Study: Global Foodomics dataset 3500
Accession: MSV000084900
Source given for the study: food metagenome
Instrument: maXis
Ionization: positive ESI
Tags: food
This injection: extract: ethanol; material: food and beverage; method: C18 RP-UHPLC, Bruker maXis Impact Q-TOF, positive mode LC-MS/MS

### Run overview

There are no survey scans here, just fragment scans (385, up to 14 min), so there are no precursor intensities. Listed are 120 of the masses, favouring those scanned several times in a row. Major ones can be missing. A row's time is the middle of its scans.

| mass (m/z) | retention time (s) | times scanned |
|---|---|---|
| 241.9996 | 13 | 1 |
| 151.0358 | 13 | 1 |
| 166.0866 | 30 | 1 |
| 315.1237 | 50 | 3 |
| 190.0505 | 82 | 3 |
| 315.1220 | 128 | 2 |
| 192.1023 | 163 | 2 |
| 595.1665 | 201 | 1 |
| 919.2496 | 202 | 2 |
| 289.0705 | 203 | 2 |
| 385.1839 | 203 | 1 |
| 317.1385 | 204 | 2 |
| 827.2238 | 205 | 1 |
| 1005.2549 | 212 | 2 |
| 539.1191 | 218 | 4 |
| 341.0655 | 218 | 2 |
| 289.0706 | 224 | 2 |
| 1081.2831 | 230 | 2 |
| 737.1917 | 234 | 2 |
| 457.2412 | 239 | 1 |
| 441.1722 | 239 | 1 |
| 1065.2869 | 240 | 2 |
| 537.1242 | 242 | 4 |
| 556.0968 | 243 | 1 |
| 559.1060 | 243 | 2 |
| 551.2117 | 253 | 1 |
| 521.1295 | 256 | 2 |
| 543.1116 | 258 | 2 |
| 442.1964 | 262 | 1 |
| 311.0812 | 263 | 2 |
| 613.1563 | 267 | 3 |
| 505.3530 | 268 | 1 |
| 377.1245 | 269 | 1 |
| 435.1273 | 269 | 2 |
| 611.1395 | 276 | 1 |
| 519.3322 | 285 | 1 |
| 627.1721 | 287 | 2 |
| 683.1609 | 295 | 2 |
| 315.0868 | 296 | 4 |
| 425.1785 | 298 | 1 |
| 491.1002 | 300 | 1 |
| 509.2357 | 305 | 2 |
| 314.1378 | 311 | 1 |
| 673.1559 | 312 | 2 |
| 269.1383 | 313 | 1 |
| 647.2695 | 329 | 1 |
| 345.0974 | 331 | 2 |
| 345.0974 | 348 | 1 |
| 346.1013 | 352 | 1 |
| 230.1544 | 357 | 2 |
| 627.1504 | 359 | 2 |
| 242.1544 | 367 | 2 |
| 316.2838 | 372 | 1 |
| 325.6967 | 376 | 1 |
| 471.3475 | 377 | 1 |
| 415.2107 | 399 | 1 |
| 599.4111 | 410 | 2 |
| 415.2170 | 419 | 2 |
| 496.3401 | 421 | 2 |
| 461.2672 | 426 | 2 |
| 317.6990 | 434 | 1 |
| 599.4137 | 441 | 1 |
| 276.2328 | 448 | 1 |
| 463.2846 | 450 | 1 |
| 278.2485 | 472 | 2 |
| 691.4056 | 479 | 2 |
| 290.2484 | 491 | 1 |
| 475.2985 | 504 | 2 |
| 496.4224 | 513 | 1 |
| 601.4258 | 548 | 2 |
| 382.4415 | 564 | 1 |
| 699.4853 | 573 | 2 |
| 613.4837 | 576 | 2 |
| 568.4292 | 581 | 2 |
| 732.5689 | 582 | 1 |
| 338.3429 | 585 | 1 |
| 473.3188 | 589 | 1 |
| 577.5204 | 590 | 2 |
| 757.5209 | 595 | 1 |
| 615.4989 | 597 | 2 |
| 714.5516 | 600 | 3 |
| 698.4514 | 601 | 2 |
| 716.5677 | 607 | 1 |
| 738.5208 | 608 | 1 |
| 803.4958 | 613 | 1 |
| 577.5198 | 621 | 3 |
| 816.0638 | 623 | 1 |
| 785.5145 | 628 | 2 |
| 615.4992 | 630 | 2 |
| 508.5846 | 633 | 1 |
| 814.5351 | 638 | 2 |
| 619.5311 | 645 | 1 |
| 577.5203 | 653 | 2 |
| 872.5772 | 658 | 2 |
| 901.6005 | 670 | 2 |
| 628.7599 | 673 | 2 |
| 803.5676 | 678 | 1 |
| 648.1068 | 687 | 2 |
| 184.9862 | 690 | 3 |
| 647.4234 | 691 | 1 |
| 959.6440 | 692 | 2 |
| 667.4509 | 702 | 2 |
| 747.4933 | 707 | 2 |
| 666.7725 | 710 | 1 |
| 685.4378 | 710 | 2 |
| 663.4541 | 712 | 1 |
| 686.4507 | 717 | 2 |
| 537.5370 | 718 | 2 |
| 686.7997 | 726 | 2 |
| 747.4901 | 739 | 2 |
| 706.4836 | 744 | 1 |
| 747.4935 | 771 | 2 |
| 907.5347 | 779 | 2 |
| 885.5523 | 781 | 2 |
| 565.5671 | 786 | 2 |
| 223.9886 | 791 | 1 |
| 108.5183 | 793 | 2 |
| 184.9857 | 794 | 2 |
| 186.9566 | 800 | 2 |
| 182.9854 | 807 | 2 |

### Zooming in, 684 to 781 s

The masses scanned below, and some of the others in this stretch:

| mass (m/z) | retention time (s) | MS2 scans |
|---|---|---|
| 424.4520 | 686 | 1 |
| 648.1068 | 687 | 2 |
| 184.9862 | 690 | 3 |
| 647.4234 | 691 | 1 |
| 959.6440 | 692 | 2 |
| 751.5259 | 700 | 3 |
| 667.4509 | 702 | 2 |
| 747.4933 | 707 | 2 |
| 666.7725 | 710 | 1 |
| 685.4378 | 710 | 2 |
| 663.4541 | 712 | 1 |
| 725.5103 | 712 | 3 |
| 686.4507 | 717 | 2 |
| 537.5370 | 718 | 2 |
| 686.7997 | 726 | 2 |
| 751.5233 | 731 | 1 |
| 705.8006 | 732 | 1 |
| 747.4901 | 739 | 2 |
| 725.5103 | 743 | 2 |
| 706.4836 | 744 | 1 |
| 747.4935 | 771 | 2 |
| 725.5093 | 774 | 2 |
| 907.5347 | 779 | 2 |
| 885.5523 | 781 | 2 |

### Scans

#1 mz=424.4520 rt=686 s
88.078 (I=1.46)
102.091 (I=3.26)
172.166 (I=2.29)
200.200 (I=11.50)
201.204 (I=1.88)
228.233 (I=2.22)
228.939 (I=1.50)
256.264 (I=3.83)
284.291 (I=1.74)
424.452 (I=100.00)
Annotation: Ion formula C28H58NO+; adduct and structure open. A better scan would help confirm this.

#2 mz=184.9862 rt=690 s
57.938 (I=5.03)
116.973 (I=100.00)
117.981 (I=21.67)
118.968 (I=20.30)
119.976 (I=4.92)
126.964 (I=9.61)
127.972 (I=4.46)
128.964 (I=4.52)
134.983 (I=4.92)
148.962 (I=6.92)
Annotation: Reads as inorganic or metal-containing ion.

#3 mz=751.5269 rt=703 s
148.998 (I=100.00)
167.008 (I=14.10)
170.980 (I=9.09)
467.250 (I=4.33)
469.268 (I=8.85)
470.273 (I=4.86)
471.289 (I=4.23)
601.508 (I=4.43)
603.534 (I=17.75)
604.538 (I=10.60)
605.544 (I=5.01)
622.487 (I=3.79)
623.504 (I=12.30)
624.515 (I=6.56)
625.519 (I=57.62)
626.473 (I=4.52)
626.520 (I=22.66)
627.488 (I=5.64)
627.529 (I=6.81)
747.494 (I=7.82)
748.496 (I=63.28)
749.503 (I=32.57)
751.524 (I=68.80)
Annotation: Likely formula C41H77O8P ([M+Na]+, ion C41H77NaO8P+). Likely class: Glycerophospholipids.
Peaks:
  751.524 C41H77NaO8P+ (precursor)
  627.488 C38H69NaO3P+
  471.289 C25H44O6P+
  469.268 C23H43NaO6P+
  167.008 C2H9NaO5P+
  148.998 C2H7NaO4P+

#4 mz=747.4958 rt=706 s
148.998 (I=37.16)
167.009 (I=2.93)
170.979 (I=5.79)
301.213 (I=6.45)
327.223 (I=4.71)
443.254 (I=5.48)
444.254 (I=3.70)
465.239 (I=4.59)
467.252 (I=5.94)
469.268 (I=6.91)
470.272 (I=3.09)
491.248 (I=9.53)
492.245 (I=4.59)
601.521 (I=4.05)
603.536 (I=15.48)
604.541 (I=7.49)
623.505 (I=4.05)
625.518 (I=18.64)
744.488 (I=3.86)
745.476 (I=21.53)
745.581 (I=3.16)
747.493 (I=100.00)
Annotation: Likely CCCCCC=CCC=CCCCCCCCC(=O)OCC(COP(=O)(O)OCC)OC(=O)CCCCCCCC=CCC=CCCCCC or a close isomer (C41H73O8P, [M+Na]+). Likely class: Glycerophospholipids. A better scan would help confirm this.
Structure candidates for C41H73O8P [M+Na]+, most likely first:
  CCCCCC=CCC=CCCCCCCCC(=O)OCC(COP(=O)(O)OCC)OC(=O)CCCCCCCC=CCC=CCCCCC 13%
  CCCC=CCC=CCCCCCCCC(=O)OCC(COP(=O)(O)OCC)OC(=O)CCCCCCCCCC=CCC=CCCCCC 6%
  CCCCC=CCC=CCCCCCCCC(=O)OCC(COP(=O)(O)OCC)OC(=O)CCCCCCCC=CCC=CCCCCCC 3%
  something else 78%
Peaks:
  747.493 C41H73NaO8P+ (precursor)
  625.518 C39H70NaO4+
  623.505 C39H68NaO4+
  469.268 C23H43NaO6P+
  443.254 C21H41NaO6P+
  167.009 C2H9NaO5P+
  148.998 C2H7NaO4P+

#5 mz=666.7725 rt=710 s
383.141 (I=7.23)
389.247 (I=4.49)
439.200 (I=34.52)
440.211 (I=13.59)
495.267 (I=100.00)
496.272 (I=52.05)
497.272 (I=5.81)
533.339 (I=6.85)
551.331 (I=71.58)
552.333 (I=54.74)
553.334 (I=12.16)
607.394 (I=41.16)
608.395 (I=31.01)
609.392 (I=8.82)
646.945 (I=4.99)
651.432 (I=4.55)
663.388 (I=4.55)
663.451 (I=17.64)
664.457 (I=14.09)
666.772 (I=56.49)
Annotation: Reads as inorganic or metal-containing ion. A better scan would help confirm this.

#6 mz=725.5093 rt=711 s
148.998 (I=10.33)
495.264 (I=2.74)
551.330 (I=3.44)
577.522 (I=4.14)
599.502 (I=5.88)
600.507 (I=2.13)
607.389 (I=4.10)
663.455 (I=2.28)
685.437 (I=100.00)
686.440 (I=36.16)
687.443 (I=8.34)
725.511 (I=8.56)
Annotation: Tentative composition C39H75NaO8P+. Some main peaks are unassigned, so the spectrum may be mixed.

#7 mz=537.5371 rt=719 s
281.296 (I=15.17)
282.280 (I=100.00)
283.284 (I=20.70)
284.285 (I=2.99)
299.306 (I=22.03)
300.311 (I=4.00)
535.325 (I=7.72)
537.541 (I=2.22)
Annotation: Tentatively N-[2-(hexadecanoylamino)ethyl]hexadecanamide, CCCCCCCCCCCCCCCC(=O)NCCNC(=O)CCCCCCCCCCCCCCC or a related isomer (C34H68N2O2, [M+H]+). Likely class: Fatty Acyls.
Peaks:
  537.541 C34H69N2O2+ (precursor)
  299.306 C18H39N2O+
  282.280 C18H36NO+
  281.296 C18H37N2+

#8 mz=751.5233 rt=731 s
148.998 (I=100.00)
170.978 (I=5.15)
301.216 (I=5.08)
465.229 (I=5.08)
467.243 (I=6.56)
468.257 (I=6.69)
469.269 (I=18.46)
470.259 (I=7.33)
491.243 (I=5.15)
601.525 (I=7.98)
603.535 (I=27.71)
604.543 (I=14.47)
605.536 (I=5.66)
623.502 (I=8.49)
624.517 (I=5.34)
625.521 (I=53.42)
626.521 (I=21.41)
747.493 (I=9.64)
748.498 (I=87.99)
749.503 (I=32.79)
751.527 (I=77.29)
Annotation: Likely formula C41H77O8P ([M+Na]+, ion C41H77NaO8P+).

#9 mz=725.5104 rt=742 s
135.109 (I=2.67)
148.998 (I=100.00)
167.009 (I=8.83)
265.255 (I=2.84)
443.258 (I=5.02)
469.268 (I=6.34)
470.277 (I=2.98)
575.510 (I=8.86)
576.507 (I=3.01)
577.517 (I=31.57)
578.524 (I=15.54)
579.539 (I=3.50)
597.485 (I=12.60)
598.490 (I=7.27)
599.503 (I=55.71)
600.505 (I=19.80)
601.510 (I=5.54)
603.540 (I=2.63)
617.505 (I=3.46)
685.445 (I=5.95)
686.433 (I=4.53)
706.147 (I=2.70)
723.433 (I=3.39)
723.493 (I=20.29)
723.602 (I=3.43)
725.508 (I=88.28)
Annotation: Likely formula C39H75O8P ([M+Na]+, ion C39H75NaO8P+). Likely class: Glycerophospholipids.
Peaks:
  725.508 C39H75NaO8P+ (precursor)
  599.503 C37H68NaO4+
  577.517 C35H70NaO4+
  469.268 C23H43NaO6P+
  443.258 C23H40O6P+
  167.009 C2H9NaO5P+
  148.998 C2H7NaO4P+

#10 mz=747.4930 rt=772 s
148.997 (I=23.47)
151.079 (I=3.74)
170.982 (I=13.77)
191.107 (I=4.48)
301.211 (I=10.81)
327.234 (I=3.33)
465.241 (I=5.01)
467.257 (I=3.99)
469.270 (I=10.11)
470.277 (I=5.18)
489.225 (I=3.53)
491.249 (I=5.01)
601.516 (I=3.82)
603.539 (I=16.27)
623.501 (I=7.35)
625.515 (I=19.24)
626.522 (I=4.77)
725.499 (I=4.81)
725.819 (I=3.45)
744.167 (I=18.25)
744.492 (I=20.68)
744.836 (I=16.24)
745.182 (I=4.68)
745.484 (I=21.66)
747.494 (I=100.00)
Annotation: Tentative composition C41H73NaO8P+. A better scan would help confirm this.

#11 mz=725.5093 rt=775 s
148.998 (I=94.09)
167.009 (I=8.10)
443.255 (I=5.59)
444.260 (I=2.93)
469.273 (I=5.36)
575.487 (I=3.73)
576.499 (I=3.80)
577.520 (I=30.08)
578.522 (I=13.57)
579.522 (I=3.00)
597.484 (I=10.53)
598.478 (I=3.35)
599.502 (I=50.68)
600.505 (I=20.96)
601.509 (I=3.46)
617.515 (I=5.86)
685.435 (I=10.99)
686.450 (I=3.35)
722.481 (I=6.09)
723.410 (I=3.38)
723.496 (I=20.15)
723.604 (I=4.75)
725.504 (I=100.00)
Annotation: No formula scored well. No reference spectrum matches. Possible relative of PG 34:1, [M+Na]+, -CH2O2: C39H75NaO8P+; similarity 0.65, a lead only.

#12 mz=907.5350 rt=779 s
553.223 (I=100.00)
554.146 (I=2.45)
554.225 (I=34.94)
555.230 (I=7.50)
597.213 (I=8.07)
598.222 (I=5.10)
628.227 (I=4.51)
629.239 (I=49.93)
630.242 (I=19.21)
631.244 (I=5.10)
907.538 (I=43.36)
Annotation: Tentative composition C55H72N4NaO6+.
Structure candidates for C55H72N4O6 [M+Na]+, most likely first:
  Pheophytin-b, C=Cc1c(C)c2cc3nc(c4c5[nH]c(cc6nc(cc1[nH]2)C(C=O)=C6CC)c(C)c5C(=O)C4C(=O)OC)C(CCC(=O)OCC=C(C)CCCC(C)CCCC(C)CCCC(C)C)C3C 13%
  something else 87%
Peaks:
  907.538 C55H72N4NaO6+ (precursor)
  597.213 C34H30N4NaO5+

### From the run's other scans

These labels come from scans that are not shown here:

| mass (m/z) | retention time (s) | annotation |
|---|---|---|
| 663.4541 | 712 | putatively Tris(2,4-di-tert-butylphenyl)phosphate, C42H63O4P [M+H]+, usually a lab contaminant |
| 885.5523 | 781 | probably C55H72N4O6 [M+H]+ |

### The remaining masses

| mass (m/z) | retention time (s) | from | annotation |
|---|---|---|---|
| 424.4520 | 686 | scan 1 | probably C28H58NO+ |
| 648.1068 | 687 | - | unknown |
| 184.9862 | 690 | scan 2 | probably an inorganic or metal-containing ion |
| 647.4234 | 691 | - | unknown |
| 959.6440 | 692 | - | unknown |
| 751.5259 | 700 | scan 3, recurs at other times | probably C41H77O8P [M+Na]+ (perhaps background, or a peak's tail) |
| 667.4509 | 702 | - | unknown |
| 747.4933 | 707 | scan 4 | likely CCCCCC=CCC=CCCCCCCCC(=O)OCC(COP(=O)(O)OCC)OC(=O)CCCCCCCC=CCC=CCCCCC or an isomer, C41H73O8P [M+Na]+ |
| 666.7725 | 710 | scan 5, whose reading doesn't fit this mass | unknown |
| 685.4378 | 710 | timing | probably [M+Na]+ of the molecule that gives 663.4541 (putatively Tris(2,4-di-tert-butylphenyl)phosphate), usually a lab contaminant |
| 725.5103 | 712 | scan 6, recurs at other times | tentatively C39H75NaO8P+ (the spectrum may be mixed) (perhaps background, or a peak's tail) |
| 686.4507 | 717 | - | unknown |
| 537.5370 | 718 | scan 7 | tentatively N-[2-(hexadecanoylamino)ethyl]hexadecanamide or an isomer, C34H68N2O2 [M+H]+, usually a lab contaminant |
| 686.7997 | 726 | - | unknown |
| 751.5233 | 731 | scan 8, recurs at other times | probably C41H77O8P [M+Na]+ (perhaps background, or a peak's tail) |
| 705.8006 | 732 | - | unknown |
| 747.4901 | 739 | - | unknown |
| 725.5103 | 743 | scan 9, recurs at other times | probably C39H75O8P [M+Na]+ (perhaps background, or a peak's tail) |
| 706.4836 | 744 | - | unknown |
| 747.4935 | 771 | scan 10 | tentatively C41H73NaO8P+ |
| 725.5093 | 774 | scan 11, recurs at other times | unknown (perhaps background, or a peak's tail) |
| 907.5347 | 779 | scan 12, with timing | probably [M+Na]+ of the molecule that gives 885.5523 (C55H72N4O6) |

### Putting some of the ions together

- At 712 s, 2 masses probably come from one molecule, putatively Tris(2,4-di-tert-butylphenyl)phosphate (C42H63O4P), usually a lab contaminant: 663.4541 [M+H]+ and 685.4378 [M+Na]+.
- At 781 s, 2 masses probably come from one molecule, C55H72N4O6: 885.5523 [M+H]+ and 907.5347 [M+Na]+.